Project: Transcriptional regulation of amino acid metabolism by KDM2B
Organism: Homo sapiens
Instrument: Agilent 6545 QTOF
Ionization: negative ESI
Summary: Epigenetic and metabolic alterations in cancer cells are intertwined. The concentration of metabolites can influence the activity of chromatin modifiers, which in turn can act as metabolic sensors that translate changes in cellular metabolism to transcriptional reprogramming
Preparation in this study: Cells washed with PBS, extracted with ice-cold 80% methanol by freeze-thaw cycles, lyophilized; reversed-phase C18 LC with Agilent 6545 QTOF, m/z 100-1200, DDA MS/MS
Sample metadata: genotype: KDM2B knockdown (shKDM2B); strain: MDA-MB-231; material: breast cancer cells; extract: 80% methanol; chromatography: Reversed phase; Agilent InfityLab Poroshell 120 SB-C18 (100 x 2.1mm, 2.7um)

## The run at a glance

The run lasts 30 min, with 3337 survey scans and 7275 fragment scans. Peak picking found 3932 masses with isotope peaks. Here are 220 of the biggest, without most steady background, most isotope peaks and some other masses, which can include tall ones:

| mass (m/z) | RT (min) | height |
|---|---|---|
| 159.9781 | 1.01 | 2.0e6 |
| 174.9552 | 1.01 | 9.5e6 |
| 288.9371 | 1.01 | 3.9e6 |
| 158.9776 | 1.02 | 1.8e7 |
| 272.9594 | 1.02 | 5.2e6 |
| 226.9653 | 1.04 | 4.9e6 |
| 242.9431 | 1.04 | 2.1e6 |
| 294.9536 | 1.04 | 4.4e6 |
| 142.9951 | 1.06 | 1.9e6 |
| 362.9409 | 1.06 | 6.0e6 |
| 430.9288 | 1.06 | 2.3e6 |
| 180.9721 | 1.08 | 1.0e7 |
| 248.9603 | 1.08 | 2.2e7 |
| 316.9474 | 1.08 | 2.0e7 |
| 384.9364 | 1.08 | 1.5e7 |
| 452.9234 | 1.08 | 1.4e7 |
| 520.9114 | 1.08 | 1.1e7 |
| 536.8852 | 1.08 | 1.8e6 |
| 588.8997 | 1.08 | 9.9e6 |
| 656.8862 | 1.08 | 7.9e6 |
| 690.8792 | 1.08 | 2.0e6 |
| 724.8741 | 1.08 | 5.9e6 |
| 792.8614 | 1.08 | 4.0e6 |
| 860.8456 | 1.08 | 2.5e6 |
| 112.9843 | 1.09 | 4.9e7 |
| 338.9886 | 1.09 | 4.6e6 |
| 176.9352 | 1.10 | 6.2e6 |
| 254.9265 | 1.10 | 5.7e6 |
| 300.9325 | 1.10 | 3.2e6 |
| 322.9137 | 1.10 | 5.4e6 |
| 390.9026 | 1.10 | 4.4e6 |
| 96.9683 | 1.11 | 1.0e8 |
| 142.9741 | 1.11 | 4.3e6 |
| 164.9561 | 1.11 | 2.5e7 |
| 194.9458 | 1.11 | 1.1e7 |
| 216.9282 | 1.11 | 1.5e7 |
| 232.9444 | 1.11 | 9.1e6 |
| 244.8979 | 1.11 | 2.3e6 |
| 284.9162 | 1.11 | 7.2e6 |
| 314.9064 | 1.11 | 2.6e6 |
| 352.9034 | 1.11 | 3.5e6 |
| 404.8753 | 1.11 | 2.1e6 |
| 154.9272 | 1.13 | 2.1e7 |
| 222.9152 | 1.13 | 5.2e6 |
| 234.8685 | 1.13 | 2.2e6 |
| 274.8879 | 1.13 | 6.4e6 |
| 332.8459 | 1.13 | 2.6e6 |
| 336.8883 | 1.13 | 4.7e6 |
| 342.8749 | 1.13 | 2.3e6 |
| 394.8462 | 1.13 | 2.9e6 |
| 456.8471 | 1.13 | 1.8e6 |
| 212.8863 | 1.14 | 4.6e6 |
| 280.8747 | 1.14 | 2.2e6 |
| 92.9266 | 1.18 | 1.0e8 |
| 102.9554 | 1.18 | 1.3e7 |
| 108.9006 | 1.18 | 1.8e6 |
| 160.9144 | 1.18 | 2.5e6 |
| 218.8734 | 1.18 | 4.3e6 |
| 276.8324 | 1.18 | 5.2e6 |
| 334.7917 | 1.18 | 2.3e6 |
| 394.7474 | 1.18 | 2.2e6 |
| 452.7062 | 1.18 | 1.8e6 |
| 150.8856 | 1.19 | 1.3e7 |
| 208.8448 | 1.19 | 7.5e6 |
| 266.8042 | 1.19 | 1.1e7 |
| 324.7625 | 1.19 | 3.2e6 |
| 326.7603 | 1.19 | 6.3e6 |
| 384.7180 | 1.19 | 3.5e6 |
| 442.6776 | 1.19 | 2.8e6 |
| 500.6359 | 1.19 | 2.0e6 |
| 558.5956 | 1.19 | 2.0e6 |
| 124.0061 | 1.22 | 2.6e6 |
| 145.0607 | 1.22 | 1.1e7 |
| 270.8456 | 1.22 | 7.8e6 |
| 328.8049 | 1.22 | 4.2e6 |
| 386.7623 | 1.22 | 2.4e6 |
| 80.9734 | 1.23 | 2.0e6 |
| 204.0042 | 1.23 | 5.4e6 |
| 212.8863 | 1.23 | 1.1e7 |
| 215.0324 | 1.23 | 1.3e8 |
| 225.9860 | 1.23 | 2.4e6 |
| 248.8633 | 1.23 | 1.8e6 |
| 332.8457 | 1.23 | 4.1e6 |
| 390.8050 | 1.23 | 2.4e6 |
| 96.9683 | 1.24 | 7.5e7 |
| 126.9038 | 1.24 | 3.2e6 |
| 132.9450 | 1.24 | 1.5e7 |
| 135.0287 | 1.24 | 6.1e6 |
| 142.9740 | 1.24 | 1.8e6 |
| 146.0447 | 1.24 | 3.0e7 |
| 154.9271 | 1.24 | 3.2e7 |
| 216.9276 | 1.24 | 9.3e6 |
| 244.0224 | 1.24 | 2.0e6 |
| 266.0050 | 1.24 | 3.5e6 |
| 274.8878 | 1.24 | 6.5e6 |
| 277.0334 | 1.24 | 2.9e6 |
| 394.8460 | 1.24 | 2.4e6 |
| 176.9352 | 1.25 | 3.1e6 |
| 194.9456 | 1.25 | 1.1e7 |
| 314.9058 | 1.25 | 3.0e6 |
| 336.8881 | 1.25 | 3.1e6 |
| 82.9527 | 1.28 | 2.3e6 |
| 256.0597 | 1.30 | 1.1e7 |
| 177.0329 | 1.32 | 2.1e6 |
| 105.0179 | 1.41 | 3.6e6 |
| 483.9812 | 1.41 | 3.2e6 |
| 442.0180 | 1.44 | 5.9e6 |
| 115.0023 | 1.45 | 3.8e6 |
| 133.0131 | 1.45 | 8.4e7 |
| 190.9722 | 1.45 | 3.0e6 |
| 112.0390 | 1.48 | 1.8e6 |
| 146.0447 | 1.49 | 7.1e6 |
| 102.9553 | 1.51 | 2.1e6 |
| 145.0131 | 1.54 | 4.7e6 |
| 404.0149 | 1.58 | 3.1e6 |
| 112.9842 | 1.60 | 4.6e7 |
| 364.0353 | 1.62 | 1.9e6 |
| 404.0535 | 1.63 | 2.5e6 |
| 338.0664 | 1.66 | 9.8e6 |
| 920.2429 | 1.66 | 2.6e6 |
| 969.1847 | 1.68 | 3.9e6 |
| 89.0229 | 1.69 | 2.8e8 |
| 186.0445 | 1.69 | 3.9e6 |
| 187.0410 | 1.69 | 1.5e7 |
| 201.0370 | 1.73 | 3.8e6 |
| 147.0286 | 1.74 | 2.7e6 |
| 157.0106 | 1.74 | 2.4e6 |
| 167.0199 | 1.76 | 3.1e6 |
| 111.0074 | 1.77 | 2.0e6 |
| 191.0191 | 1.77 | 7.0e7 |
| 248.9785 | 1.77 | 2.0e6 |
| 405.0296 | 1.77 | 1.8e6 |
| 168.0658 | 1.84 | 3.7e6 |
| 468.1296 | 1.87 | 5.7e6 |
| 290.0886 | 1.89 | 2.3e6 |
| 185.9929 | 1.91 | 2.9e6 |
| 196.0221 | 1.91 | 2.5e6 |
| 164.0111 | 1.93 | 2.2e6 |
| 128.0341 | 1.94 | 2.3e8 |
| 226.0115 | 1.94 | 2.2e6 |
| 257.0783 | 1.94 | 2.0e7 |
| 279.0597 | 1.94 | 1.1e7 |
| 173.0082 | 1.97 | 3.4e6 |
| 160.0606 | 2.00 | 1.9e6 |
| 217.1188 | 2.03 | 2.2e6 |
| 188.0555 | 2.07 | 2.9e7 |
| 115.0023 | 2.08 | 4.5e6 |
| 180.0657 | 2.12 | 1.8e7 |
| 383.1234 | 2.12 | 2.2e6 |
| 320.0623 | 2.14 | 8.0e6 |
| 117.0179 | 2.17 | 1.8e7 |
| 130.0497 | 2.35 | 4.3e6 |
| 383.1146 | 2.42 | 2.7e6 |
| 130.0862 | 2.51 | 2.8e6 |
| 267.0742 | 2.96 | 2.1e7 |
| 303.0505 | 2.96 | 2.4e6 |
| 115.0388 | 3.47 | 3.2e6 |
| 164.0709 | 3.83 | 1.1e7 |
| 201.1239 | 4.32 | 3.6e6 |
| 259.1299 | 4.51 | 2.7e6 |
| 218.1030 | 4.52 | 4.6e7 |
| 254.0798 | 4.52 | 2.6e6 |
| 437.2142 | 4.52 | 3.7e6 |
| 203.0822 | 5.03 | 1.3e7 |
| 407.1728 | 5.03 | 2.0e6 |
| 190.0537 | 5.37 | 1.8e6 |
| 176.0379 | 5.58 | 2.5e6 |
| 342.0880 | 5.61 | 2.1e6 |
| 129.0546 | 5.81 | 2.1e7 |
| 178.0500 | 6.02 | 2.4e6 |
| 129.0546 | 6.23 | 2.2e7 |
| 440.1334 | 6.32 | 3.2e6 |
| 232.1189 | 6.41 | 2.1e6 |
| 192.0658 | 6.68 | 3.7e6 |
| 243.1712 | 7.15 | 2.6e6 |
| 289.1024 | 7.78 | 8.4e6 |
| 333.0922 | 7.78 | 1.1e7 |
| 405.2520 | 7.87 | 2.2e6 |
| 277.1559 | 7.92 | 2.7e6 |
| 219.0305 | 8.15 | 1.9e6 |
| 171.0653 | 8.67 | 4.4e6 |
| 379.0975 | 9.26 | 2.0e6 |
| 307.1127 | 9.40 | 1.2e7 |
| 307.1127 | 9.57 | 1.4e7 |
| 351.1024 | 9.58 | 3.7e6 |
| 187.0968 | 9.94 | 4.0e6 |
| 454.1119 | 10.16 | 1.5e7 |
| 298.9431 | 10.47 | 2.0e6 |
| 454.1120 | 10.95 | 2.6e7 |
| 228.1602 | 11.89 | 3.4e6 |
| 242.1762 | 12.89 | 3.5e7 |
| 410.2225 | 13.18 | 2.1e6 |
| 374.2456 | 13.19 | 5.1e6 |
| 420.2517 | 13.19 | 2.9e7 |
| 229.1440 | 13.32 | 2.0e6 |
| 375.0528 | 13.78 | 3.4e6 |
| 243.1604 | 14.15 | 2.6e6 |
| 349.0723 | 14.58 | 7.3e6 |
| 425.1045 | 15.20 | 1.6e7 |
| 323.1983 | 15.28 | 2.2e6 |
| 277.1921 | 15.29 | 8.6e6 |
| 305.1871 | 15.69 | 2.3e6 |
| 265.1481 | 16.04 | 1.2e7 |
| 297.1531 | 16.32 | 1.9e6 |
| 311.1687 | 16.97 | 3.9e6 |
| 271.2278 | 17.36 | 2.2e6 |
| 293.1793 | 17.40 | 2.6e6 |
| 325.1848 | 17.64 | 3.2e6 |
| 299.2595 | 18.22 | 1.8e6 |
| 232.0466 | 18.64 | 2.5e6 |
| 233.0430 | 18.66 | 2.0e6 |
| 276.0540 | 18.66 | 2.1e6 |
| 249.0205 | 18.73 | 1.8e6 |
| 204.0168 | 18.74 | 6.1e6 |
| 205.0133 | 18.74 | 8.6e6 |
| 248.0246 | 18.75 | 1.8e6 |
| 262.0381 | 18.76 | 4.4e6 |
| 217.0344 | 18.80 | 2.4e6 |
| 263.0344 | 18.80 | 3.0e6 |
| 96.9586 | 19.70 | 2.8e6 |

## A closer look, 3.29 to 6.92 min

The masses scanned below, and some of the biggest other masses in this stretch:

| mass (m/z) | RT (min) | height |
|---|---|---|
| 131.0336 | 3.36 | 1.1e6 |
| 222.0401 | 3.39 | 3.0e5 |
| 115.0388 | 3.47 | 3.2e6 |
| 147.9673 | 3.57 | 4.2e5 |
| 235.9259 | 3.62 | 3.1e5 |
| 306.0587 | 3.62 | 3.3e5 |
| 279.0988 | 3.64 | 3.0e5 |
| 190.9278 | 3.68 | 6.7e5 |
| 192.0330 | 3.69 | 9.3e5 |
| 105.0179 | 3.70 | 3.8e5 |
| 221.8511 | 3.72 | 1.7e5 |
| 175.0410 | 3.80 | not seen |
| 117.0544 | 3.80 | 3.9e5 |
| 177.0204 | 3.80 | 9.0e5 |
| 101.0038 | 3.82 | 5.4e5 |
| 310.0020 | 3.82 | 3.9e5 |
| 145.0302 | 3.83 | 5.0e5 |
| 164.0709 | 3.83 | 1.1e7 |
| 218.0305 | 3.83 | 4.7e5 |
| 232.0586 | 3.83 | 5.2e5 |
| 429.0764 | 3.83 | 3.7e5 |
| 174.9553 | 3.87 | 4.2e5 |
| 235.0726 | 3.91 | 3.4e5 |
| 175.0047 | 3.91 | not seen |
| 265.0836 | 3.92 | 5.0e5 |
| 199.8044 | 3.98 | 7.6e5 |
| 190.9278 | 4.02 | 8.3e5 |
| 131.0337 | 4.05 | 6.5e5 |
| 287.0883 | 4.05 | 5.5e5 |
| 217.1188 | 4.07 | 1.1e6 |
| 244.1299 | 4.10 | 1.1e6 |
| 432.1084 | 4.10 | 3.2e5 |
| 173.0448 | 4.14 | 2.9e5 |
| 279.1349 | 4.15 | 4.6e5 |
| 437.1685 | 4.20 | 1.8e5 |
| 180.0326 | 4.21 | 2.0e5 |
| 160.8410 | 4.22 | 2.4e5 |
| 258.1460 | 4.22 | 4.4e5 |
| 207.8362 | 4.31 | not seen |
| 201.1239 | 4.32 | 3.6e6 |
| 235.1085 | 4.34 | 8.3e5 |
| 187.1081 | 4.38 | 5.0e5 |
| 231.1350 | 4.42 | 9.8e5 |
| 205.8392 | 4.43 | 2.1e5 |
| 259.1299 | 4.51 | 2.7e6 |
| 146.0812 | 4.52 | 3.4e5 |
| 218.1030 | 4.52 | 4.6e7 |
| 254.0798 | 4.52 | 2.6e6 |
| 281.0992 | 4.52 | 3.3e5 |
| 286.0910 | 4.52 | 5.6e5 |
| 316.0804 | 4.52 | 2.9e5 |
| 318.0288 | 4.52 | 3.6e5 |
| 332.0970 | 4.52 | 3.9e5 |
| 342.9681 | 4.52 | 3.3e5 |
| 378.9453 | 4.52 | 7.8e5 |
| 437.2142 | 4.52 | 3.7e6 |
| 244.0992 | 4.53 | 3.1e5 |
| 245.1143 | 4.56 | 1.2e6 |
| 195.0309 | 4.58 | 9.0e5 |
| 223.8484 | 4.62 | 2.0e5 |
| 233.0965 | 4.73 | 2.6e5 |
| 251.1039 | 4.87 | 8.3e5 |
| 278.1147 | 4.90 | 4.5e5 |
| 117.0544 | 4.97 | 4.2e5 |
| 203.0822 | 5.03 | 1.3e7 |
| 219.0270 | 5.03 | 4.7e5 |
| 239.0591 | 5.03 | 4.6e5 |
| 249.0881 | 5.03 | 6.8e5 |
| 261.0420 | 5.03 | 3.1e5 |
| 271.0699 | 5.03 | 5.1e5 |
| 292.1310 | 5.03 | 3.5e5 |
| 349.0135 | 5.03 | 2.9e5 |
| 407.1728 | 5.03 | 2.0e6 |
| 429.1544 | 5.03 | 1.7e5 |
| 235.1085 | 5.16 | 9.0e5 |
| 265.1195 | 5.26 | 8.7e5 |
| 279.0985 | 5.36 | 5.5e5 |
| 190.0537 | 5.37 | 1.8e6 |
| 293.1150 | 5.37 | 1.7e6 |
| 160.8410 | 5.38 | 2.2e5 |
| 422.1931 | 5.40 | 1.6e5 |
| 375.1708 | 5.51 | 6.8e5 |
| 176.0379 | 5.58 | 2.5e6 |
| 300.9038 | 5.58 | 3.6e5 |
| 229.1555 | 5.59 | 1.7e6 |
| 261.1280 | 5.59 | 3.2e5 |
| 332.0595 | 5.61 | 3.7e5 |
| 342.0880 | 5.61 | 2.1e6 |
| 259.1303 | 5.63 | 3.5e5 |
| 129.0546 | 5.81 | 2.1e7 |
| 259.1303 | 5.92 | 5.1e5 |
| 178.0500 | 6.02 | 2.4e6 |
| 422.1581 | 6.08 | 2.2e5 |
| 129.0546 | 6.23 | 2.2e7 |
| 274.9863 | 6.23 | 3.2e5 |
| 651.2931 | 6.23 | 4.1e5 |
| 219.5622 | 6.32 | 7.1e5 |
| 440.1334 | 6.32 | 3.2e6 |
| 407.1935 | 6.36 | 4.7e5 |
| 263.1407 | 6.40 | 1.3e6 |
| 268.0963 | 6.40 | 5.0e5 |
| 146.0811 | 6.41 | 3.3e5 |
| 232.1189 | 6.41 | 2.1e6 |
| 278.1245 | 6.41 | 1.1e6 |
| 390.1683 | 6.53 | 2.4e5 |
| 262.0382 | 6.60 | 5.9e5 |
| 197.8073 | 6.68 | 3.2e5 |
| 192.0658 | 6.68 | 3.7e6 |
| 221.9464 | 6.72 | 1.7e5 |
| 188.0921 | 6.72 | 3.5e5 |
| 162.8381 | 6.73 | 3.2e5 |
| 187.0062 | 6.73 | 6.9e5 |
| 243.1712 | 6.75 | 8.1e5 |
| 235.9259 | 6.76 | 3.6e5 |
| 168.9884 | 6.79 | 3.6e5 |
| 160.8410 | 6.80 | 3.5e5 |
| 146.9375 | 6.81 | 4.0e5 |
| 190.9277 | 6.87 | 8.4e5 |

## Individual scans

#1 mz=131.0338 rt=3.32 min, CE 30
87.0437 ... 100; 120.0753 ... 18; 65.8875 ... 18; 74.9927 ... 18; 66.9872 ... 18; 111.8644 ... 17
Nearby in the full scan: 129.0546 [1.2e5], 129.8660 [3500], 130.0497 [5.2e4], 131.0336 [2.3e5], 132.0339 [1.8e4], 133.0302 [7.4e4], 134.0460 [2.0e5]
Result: Precursor loses CO2 to 87.0437. No confident formula. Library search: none.

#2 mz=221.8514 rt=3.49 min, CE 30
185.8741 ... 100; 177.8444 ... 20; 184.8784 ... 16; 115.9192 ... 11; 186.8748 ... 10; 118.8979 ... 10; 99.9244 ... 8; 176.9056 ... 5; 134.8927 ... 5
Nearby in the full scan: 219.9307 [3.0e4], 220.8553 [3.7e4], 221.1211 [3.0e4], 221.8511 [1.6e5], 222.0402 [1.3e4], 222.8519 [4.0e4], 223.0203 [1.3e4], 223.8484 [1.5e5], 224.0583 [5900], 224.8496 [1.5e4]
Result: Likely inorganic or metal-containing ion.

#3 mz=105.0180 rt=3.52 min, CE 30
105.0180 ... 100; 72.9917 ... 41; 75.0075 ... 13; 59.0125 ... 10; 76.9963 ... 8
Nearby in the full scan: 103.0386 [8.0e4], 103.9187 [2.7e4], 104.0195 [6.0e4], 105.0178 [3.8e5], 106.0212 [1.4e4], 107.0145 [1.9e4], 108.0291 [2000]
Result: Tentative composition C3H5O4-.
Fragment ions: 59.0125 = C2H3O2- loss of CH2O2; 72.9917 = C2HO3- loss of CH4O; 75.0075 = C2H3O3- loss of CH2O; 105.0180 = precursor

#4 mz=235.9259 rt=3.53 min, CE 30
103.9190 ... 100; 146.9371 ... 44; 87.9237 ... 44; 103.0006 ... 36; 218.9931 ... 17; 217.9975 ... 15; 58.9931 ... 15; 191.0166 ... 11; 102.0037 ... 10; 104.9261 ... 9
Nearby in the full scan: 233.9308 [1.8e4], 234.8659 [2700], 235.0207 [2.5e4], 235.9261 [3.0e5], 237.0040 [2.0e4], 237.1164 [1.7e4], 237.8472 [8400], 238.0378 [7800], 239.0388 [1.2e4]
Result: Likely iron adduct ion: FeC4H4O8-.

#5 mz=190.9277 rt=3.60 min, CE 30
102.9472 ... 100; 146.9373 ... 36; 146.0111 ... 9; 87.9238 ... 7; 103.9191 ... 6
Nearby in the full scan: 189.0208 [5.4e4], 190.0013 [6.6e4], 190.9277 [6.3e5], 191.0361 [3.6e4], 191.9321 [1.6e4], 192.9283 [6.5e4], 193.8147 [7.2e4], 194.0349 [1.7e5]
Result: Likely inorganic or metal-containing ion.

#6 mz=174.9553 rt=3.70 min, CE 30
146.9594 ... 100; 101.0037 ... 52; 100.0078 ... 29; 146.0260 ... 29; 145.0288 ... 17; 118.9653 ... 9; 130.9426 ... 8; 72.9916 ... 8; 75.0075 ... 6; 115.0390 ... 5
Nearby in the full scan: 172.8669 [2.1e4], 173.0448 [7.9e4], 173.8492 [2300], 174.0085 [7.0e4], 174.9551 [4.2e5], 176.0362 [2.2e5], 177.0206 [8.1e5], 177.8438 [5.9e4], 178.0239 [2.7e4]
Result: Precursor loses CO to 146.9594. No confident formula. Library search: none.

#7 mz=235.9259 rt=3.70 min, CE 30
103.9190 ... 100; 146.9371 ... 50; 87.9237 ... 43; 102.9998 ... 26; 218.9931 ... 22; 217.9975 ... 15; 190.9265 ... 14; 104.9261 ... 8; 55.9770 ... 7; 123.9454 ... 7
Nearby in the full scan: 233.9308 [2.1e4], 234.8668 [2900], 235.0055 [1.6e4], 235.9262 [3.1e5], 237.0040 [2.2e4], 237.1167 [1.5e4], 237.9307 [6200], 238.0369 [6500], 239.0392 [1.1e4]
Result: Likely inorganic or metal-containing ion.

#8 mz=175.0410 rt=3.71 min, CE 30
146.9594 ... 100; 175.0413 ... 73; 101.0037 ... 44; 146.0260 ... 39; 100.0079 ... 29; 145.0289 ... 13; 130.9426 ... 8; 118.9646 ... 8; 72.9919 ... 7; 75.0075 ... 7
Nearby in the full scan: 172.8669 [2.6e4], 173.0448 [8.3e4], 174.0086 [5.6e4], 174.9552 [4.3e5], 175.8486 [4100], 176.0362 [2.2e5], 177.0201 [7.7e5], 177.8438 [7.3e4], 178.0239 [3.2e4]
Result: Precursor loses CH2O to 145.0289, C2H5NO2 to 100.0079. No confident formula. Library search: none.

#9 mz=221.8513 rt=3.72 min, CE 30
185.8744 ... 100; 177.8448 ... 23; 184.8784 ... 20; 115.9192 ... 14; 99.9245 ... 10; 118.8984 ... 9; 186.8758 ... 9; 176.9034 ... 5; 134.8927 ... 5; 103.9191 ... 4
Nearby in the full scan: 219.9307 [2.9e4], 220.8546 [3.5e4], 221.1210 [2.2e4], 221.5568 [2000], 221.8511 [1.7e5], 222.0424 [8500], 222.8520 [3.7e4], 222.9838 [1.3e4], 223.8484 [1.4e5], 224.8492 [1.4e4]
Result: Likely inorganic or metal-containing ion.

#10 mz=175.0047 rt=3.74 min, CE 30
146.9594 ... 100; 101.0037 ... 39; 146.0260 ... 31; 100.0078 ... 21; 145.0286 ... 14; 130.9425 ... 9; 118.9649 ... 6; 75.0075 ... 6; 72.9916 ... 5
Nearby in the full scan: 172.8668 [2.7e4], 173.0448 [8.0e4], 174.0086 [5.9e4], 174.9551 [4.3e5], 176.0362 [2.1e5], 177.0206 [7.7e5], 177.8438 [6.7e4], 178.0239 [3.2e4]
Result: Precursor loses C2H2O3 to 101.0037. No confident formula. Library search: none.

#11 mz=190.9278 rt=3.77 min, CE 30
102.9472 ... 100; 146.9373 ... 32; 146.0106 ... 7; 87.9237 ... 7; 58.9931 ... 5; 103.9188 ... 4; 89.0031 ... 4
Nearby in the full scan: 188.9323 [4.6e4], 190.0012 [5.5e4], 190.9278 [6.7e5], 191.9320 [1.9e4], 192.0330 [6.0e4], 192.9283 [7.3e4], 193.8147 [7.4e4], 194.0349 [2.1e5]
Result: Likely inorganic or metal-containing ion.

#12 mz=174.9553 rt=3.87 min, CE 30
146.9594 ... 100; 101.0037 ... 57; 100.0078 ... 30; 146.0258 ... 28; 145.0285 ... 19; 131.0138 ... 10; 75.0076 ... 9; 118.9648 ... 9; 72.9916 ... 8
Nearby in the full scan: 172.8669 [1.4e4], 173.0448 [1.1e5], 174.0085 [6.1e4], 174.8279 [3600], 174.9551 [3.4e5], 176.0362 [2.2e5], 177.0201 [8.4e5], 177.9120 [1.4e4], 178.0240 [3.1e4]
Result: Precursor loses CO to 146.9594. No confident formula. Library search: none.

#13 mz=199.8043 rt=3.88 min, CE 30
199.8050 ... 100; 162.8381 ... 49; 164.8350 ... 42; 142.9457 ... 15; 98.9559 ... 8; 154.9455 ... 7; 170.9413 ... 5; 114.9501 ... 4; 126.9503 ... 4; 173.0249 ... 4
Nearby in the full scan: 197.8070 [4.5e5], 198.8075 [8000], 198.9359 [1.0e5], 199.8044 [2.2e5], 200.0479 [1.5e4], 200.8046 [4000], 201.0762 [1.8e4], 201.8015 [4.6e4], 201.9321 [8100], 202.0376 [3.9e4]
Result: Likely inorganic or metal-containing ion.

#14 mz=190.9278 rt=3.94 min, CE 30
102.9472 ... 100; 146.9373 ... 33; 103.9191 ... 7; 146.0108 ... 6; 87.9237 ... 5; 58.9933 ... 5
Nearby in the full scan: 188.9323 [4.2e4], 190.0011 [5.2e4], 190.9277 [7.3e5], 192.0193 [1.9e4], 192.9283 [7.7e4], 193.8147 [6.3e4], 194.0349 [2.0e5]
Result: Likely inorganic or metal-containing ion.

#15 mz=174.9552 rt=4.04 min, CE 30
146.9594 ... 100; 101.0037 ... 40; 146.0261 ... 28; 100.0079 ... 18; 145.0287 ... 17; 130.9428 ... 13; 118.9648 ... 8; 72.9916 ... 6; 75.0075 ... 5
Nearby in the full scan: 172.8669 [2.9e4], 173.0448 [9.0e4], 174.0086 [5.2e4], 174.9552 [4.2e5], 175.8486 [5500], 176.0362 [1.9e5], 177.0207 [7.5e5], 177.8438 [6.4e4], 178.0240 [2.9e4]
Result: Precursor loses CO to 146.9594. No confident formula. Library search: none.

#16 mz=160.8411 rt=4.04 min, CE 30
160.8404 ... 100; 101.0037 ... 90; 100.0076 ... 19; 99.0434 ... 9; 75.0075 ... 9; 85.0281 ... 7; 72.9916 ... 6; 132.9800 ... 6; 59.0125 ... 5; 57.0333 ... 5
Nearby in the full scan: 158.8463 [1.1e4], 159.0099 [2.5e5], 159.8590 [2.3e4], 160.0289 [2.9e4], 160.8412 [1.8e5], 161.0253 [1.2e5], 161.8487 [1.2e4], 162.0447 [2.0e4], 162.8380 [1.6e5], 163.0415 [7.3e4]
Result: No confident formula. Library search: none.

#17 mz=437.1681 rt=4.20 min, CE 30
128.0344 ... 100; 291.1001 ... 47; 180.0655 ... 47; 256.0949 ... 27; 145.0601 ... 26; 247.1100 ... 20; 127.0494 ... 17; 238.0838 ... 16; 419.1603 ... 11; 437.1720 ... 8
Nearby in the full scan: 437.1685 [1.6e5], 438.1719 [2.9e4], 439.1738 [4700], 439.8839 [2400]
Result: Ion formula C19H25N4O8-; adduct and structure open.
Fragment ions: 127.0494 = C5H7N2O2-; 128.0344 = C5H6NO3-; 145.0601 = C5H9N2O3-; 180.0655 = C9H10NO3-; 291.1001 = C17H13N3O2-•

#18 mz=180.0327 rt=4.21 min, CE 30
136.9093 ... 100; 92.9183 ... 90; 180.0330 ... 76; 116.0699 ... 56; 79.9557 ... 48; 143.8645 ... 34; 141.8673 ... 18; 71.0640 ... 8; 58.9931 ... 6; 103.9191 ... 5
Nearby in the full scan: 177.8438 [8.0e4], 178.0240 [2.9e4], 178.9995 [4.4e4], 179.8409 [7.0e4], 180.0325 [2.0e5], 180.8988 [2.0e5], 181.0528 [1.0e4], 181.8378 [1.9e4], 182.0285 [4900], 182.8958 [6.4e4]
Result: Likely inorganic or metal-containing ion.

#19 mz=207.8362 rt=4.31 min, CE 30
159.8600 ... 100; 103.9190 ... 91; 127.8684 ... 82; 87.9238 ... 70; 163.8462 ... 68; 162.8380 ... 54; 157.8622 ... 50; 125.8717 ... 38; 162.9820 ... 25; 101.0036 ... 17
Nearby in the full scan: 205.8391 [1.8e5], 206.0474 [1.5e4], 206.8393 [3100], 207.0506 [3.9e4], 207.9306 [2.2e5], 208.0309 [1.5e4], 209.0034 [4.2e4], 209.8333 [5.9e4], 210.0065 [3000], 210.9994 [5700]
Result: Likely inorganic or metal-containing ion.

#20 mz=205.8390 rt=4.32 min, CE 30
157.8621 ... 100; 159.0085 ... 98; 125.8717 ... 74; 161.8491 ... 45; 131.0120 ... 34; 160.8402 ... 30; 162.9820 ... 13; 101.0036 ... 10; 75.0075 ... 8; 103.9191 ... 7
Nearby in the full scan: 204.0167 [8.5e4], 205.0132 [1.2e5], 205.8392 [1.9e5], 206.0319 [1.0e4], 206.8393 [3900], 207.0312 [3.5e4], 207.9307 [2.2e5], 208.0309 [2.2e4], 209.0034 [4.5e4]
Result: Precursor loses HPO3 to 125.8717. No confident formula. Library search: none.

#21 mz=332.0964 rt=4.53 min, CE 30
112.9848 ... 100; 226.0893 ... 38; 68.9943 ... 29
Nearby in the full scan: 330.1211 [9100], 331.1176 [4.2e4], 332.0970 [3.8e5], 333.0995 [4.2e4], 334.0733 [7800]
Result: Ion formula C11H17F3NO7-; adduct and structure open. Likely class: Organooxygen compounds. This ion alone may not settle the call.
Fragment ions: 68.9943 = CF3-; 112.9848 = C2F3O2-

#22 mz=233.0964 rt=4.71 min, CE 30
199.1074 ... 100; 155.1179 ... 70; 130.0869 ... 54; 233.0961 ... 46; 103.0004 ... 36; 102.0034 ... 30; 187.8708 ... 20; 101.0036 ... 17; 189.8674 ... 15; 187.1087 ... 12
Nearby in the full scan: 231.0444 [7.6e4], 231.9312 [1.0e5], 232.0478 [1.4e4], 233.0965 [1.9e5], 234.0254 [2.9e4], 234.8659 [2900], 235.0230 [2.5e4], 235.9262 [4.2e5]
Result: Likely formula C9H18N2O3S ([M-H]-, ion C9H17N2O3S-). Likely class: Carboxylic acids and derivatives.
Candidates for C9H18N2O3S [M-H]-, with the chance of each: 6% Cysteinyl-Isoleucine, CCC(C)C(NC(=O)C(N)CS)C(=O)O; 4% Cys-Leu, CC(C)CC(NC(=O)C(N)CS)C(=O)O; 90% other
Fragment ions: 130.0869 = C6H12NO2- loss of C3H5NOS; 155.1179 = C8H15N2O- loss of CH2O2S; 199.1074 = C9H15N2O3- loss of H2S; 233.0961 = precursor

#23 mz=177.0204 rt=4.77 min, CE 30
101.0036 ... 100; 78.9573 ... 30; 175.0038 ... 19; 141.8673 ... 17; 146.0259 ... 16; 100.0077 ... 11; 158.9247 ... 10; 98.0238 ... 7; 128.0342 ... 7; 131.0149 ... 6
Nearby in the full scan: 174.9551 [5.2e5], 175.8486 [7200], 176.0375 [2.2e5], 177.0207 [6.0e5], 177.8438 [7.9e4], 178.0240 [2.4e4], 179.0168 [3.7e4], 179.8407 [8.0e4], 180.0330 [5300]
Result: No confident formula. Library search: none.

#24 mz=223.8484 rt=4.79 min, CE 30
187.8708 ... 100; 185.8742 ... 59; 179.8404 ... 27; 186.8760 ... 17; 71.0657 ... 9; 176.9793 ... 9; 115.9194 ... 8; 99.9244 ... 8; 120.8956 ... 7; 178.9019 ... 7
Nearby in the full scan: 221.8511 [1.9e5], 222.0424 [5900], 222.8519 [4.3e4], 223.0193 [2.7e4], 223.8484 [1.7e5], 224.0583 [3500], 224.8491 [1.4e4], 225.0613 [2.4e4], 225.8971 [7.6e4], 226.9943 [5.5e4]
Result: Likely inorganic or metal-containing ion.

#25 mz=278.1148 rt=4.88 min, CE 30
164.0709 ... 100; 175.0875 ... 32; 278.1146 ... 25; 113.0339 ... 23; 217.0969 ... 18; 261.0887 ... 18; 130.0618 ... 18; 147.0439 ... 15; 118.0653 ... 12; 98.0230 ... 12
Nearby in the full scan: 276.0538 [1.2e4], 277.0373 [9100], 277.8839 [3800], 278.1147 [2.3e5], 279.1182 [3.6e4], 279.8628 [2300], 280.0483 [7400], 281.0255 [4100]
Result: Ion formula C13H16N3O4-; adduct and structure open. Likely class: Carboxylic acids and derivatives.
Fragment ions: 113.0339 = C4H5N2O2- loss of C9H11NO2; 118.0653 = C8H8N- loss of C5H8N2O4; 130.0618 = C4H8N3O2- loss of C9H8O2; 147.0439 = C9H7O2- loss of C4H9N3O2; 164.0709 = C9H10NO2- loss of C4H6N2O2; 217.0969 = C12H13N2O2- loss of CH3NO2; 278.1146 = precursor

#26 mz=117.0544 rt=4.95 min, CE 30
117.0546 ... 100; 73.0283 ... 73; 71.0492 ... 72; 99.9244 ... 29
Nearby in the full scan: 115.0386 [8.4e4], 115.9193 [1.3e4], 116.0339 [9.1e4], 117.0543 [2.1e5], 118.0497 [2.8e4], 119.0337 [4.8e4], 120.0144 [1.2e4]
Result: Ion formula C5H9O3-; adduct and structure open.
Fragment ions: 71.0492 = C4H7O- loss of CH2O2; 73.0283 = C3H5O2- loss of C2H4O; 117.0546 = precursor

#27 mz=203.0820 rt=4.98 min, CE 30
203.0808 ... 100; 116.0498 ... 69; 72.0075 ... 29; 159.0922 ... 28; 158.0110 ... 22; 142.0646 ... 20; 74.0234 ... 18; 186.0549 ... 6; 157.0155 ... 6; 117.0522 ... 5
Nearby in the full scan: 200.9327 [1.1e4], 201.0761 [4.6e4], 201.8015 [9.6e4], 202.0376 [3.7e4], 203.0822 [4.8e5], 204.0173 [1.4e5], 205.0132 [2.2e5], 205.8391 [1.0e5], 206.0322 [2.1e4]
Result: Likely Tryptophan, NC(Cc1c[nH]c2ccccc12)C(=O)O (C11H12N2O2, [M-H]-). Likely class: Indoles and derivatives.
Candidates for C11H12N2O2 [M-H]-, with the chance of each: 90% Tryptophan, NC(Cc1c[nH]c2ccccc12)C(=O)O; 10% other
Fragment ions: 74.0234 = C2H4NO2- glycinate; 116.0498 = C8H6N- loss of C3H5NO2; 142.0646 = C10H8N- loss of CH3NO2; 159.0922 = C10H11N2- loss of CO2; 186.0549 = C11H8NO2- loss of NH3; 203.0808 = precursor

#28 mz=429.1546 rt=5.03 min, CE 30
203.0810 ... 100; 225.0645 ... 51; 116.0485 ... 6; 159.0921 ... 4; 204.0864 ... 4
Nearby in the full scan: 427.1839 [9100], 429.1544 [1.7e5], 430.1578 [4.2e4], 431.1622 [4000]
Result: Comes out with scan 27, and together they fit one molecule, C11H12N2O2, as [M-H]- there and [2M+Na-2H]- here. The ion is then C22H22N4NaO4-.
Fragment ions: 159.0921 = C10H11N2-; 203.0810 = C11H11N2O2-; 225.0645 = C13H9N2O2-

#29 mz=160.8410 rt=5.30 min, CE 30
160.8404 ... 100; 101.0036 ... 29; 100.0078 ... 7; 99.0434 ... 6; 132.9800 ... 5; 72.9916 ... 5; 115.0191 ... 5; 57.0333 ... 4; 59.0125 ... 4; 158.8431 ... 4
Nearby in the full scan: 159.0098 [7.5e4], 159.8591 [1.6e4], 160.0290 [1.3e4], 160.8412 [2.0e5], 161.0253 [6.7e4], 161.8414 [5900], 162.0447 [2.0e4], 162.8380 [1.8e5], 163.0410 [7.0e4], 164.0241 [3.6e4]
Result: No confident formula. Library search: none.

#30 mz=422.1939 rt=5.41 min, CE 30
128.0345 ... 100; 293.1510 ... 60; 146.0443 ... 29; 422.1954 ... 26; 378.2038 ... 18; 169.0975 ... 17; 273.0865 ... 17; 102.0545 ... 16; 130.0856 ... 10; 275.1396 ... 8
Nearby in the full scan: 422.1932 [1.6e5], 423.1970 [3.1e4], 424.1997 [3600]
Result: Ion formula C20H28N3O7-; adduct and structure open. Likely class: Polypeptides.
Fragment ions: 102.0545 = C4H8NO2-; 128.0345 = C5H6NO3-; 130.0856 = C6H12NO2-; 146.0443 = C5H8NO4-; 169.0975 = C8H13N2O2-; 273.0865 = C14H13N2O4- loss of C6H15NO3; 293.1510 = C18H19N3O-•

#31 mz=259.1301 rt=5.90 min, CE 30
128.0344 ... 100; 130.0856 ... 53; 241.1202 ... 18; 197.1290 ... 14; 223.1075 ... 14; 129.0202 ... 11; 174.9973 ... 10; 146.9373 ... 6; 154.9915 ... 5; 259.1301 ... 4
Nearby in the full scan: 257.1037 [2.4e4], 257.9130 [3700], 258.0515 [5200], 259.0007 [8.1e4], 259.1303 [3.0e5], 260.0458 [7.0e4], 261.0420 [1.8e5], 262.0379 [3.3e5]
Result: Ion formula C11H19N2O5-; adduct and structure open. Likely class: Carboxylic acids and derivatives.
Fragment ions: 128.0344 = C5H6NO3- loss of C6H13NO2; 130.0856 = C6H12NO2- loss of C5H7NO3; 197.1290 = C10H17N2O2- loss of CH2O3; 223.1075 = C11H15N2O3- loss of 2 H2O; 259.1301 = precursor

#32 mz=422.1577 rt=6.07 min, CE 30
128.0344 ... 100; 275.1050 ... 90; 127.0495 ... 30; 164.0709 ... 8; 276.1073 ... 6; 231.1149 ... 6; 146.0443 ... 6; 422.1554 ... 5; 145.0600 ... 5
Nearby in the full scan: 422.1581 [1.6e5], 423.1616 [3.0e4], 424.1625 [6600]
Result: Likely formula C19H25N3O8 ([M-H]-, ion C19H24N3O8-).
Candidates for C19H25N3O8 [M-H]-, with the chance of each: 23% Glu-Glu-Phe, NC(CCC(=O)O)C(=O)NC(CCC(=O)O)C(=O)NC(Cc1ccccc1)C(=O)O; 6% NC(CCC(=O)NC(CCC(=O)O)C(=O)NC(Cc1ccccc1)C(=O)O)C(=O)O (in silico); 71% other
Fragment ions: 127.0495 = C5H7N2O2-; 128.0344 = C5H6NO3-; 145.0600 = C5H9N2O3-; 146.0443 = C5H8NO4-; 164.0709 = C9H10NO2-; 231.1149 = C18H15-; 275.1050 = C17H13N3O-•; 422.1554 = precursor

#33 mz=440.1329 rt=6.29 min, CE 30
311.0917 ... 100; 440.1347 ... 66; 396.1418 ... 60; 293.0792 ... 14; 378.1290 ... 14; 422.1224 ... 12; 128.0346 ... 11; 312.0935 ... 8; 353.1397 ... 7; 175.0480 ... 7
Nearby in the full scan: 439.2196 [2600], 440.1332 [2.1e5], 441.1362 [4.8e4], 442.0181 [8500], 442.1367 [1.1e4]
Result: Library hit: folic acid; C19H19N7O6; [M-H]-; c1(N)nc(=O)c2nc(CNc3ccc(C(=O)NC(CCC(=O)O)C(=O)O)cc3)cnc2[nH]1. (Organic acids and derivatives > Carboxylic acids and derivatives).
Fragment ions: 128.0346 = C5H6NO3-; 378.1290 = C18H16N7O3- loss of CH2O3

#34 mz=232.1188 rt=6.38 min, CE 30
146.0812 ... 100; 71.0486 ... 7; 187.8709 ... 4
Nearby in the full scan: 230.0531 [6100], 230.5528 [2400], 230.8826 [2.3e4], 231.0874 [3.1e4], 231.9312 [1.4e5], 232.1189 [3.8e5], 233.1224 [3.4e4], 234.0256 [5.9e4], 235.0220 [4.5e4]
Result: Likely formula C10H19NO5 ([M-H]-, ion C10H18NO5-). This ion alone may not settle the call.
Fragment ions: 146.0812 = C6H12NO3- loss of C4H6O2

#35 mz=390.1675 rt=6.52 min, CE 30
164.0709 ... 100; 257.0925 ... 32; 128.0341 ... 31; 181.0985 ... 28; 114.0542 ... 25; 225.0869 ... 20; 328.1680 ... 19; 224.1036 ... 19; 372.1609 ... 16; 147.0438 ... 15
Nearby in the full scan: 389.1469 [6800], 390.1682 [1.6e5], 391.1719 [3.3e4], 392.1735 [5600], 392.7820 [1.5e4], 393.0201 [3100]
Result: Ion formula C19H24N3O6-; adduct and structure open. Likely class: Carboxylic acids and derivatives.
Fragment ions: 114.0542 = C5H8NO2-; 128.0341 = C5H6NO3-; 147.0438 = C9H7O2-; 164.0709 = C9H10NO2-; 225.0869 = C10H13N2O4- loss of C9H11NO2; 257.0925 = C14H13N2O3- loss of C5H11NO3

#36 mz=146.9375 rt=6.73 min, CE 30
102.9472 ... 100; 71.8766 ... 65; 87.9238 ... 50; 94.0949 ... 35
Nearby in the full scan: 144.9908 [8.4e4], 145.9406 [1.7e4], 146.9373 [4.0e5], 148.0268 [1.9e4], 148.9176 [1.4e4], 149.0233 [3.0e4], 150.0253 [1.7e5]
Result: Likely inorganic or metal-containing ion.

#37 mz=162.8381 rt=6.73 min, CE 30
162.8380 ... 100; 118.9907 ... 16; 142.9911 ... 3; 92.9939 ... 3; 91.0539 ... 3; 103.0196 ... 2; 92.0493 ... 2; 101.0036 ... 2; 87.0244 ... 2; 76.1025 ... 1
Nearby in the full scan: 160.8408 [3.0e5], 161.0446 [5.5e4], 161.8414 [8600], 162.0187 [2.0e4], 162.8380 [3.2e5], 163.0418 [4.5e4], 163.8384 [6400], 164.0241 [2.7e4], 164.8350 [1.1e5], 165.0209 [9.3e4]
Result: No confident formula. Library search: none.

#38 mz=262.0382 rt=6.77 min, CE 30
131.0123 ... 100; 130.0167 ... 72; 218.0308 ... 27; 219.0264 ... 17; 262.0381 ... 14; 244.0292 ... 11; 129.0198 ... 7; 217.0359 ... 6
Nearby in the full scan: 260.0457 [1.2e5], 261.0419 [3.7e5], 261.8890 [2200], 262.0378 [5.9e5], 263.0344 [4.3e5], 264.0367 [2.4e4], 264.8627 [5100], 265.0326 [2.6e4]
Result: Likely metal adduct ion.

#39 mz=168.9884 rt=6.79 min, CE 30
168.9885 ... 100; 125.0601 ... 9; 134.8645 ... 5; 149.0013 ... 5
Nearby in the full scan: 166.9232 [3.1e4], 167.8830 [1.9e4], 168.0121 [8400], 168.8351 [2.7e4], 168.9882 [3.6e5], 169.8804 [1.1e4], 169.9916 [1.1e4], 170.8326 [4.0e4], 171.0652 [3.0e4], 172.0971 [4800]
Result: Likely inorganic or metal-containing ion. This scan alone may not settle the call.

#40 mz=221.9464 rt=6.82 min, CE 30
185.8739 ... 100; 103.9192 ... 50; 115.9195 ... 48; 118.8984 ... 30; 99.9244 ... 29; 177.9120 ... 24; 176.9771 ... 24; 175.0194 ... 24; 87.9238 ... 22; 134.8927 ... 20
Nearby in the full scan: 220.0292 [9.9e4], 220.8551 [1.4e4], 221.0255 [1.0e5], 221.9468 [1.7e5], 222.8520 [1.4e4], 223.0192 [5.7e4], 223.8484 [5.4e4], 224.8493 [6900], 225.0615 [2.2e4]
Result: Likely inorganic or metal-containing ion.

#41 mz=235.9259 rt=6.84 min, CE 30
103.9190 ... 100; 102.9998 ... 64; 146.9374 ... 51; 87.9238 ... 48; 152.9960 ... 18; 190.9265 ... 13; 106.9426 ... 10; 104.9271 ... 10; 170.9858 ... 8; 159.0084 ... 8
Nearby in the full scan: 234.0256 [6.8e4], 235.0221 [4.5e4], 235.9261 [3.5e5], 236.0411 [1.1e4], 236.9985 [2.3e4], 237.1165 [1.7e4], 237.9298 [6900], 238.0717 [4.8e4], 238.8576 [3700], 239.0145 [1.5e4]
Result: Likely inorganic or metal-containing ion.

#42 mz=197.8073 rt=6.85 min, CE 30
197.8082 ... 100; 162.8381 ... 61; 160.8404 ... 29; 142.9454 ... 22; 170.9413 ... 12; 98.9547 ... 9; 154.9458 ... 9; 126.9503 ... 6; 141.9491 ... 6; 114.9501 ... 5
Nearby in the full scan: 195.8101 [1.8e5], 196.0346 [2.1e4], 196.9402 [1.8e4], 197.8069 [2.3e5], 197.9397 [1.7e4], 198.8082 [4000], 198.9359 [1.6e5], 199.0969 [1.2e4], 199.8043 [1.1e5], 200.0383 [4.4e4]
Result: Likely inorganic or metal-containing ion.

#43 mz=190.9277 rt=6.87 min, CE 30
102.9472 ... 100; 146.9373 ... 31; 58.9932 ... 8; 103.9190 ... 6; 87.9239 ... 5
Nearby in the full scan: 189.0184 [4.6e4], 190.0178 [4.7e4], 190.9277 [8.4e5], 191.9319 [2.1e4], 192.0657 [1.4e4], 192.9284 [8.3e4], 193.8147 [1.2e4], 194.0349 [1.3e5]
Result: Likely inorganic or metal-containing ion.

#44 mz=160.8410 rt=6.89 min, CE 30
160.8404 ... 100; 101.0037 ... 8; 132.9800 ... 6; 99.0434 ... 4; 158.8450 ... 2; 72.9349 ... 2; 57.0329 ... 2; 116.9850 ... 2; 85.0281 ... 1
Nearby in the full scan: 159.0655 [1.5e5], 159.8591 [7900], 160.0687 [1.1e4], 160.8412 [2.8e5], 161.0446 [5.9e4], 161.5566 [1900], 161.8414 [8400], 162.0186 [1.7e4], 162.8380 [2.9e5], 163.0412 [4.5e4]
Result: Likely inorganic or metal-containing ion. This scan alone may not settle the call.

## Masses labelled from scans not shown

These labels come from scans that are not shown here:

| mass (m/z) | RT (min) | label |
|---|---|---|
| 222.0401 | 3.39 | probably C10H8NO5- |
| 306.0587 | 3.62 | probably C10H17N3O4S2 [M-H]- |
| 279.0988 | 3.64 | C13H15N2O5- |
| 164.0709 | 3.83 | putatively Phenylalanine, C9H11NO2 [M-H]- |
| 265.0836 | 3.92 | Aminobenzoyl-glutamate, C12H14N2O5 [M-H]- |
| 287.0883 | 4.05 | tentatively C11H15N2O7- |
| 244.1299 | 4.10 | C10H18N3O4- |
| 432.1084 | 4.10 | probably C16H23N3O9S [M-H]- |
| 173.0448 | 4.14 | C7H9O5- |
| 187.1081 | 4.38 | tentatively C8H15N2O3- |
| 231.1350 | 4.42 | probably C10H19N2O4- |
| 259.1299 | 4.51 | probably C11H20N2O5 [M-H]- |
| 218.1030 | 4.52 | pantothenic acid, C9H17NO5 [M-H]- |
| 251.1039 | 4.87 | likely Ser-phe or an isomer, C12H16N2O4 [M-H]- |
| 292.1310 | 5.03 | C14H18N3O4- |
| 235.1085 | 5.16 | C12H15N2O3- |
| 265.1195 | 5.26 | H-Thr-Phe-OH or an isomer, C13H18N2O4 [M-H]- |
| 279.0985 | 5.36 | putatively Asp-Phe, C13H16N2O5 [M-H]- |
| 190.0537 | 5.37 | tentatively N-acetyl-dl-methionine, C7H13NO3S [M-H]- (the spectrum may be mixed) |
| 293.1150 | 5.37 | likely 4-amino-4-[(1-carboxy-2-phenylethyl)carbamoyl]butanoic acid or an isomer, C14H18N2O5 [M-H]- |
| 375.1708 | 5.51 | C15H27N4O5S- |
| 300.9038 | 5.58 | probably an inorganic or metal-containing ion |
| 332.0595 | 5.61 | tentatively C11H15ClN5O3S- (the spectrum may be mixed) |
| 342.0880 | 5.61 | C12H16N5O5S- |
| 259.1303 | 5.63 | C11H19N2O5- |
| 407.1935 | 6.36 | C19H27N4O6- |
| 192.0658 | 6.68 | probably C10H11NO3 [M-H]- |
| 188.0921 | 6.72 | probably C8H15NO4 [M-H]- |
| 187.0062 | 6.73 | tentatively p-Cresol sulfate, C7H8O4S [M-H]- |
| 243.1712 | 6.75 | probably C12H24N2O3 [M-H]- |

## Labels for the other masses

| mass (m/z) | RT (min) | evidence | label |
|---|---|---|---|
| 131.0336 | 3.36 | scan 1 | no label |
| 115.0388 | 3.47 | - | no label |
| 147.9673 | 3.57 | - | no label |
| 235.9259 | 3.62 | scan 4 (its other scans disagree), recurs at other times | probably an iron adduct ion (perhaps background, or a peak's tail) |
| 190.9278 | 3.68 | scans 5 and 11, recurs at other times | probably an inorganic or metal-containing ion (perhaps background, or a peak's tail) |
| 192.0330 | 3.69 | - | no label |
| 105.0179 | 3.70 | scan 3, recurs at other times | tentatively C3H5O4- (perhaps background, or a peak's tail) |
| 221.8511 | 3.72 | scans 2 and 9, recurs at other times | probably an inorganic or metal-containing ion (perhaps background, or a peak's tail) |
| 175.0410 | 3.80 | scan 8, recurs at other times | no label (perhaps background, or a peak's tail) |
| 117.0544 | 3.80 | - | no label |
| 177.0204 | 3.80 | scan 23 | no label |
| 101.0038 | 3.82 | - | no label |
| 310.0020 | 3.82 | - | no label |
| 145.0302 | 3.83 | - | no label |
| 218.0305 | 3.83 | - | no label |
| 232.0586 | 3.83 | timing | probably [M-H+HCOONa]- of the molecule that gives 164.0709 (putatively Phenylalanine) |
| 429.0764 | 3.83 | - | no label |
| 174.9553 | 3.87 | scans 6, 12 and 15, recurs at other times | no label (perhaps background, or a peak's tail) |
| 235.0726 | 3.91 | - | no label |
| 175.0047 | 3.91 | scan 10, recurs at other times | no label (perhaps background, or a peak's tail) |
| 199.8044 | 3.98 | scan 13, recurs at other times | probably an inorganic or metal-containing ion (perhaps background, or a peak's tail) |
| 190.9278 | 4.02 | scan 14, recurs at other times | probably an inorganic or metal-containing ion (perhaps background, or a peak's tail) |
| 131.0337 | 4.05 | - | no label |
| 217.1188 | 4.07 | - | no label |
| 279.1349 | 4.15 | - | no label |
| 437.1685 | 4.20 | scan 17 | C19H25N4O8- |
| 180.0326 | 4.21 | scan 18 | probably an inorganic or metal-containing ion |
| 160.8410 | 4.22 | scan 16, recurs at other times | no label (perhaps background, or a peak's tail) |
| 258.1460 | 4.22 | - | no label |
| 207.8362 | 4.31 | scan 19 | probably an inorganic or metal-containing ion (not in the survey scan, so doubtful) |
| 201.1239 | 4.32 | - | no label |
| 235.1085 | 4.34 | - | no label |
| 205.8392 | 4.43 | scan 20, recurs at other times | no label (perhaps background, or a peak's tail) |
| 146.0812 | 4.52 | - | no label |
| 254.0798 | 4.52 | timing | probably [M+Cl]- of the molecule that gives 218.1030 (pantothenic acid) |
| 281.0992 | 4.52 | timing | probably [M+NO3]- of the molecule that gives 218.1030 (pantothenic acid) |
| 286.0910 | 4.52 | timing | probably [M-H+HCOONa]- of the molecule that gives 218.1030 (pantothenic acid) |
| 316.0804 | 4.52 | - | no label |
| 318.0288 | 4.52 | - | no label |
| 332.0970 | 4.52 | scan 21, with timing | probably [M+CF3COO]- of the molecule that gives 218.1030 (pantothenic acid) |
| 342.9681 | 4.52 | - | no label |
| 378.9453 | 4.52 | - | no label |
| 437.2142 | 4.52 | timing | probably [2M-H]- of the molecule that gives 218.1030 (pantothenic acid) |
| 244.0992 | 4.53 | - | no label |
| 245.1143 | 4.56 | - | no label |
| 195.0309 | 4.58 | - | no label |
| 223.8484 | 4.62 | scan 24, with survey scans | probably an isotope peak of 221.8512 |
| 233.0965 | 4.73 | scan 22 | probably C9H18N2O3S [M-H]- |
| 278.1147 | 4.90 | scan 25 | C13H16N3O4- |
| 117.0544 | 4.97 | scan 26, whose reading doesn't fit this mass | no label |
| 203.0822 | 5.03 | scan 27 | likely Tryptophan, C11H12N2O2 [M-H]- |
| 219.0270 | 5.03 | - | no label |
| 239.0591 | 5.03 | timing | probably [M+Cl]- of the molecule that gives 203.0822 (likely Tryptophan) |
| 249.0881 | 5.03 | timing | probably [M+HCOO]- of the molecule that gives 203.0822 (likely Tryptophan) |
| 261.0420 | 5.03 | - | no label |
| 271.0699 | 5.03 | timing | probably [M-H+HCOONa]- of the molecule that gives 203.0822 (likely Tryptophan) |
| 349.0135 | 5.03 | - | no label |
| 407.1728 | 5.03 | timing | probably [2M-H]- of the molecule that gives 203.0822 (likely Tryptophan) |
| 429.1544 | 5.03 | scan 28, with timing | probably [2M+Na-2H]- of the molecule that gives 203.0822 (likely Tryptophan) |
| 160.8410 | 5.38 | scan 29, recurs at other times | no label (perhaps background, or a peak's tail) |
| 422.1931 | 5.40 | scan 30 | C20H28N3O7- |
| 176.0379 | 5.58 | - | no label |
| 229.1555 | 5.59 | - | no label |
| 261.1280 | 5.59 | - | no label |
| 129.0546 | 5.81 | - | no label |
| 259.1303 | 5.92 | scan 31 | C11H19N2O5- |
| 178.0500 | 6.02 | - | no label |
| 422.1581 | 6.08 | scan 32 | probably C19H25N3O8 [M-H]- |
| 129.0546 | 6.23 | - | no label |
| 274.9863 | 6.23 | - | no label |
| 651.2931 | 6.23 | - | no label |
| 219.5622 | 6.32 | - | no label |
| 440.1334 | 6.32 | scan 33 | putatively folic acid, C19H19N7O6 [M-H]- |
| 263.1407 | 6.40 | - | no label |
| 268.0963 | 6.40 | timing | probably [M+Cl]- of the molecule that gives 232.1189 (C10H19NO5) |
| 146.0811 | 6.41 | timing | probably an in-source fragment of the molecule that gives 232.1189 (C10H19NO5) |
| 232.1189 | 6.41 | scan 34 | probably C10H19NO5 [M-H]- |
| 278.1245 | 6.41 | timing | probably [M+HCOO]- of the molecule that gives 232.1189 (C10H19NO5) |
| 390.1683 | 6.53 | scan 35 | C19H24N3O6- |
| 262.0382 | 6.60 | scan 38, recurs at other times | probably a metal adduct ion (perhaps background, or a peak's tail) |
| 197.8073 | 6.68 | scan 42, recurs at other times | probably an inorganic or metal-containing ion (perhaps background, or a peak's tail) |
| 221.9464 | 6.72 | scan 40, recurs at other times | probably an inorganic or metal-containing ion (perhaps background, or a peak's tail) |
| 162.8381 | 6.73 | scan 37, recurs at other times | no label (perhaps background, or a peak's tail) |
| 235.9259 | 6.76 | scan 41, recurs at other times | probably an inorganic or metal-containing ion (perhaps background, or a peak's tail) |
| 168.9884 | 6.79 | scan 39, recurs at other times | probably an inorganic or metal-containing ion (perhaps background, or a peak's tail) |
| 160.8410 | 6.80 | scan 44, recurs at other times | probably an inorganic or metal-containing ion (perhaps background, or a peak's tail) |
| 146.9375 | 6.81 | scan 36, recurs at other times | probably an inorganic or metal-containing ion (perhaps background, or a peak's tail) |
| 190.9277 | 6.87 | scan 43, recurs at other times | probably an inorganic or metal-containing ion (perhaps background, or a peak's tail) |

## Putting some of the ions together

- At 3.83 min, 2 masses probably come from one molecule, putatively Phenylalanine (C9H11NO2): 164.0709 [M-H]- and 232.0586 [M-H+HCOONa]-.
- At 4.52 min, 6 masses probably come from one molecule, pantothenic acid (C9H17NO5): 218.1030 [M-H]-, 254.0798 [M+Cl]-, 281.0992 [M+NO3]-, 286.0910 [M-H+HCOONa]-, 332.0970 [M+CF3COO]- and 437.2142 [2M-H]-.
- At 5.03 min, 6 masses probably come from one molecule, likely Tryptophan (C11H12N2O2): 203.0822 [M-H]-, 249.0881 [M+HCOO]-, 239.0591 [M+Cl]-, 271.0699 [M-H+HCOONa]-, 407.1728 [2M-H]- and 429.1544 [2M+Na-2H]-.
- At 6.41 min, 4 masses probably come from one molecule, C10H19NO5: 232.1189 [M-H]-, 278.1245 [M+HCOO]-, 268.0963 [M+Cl]- and 146.0811 fragment.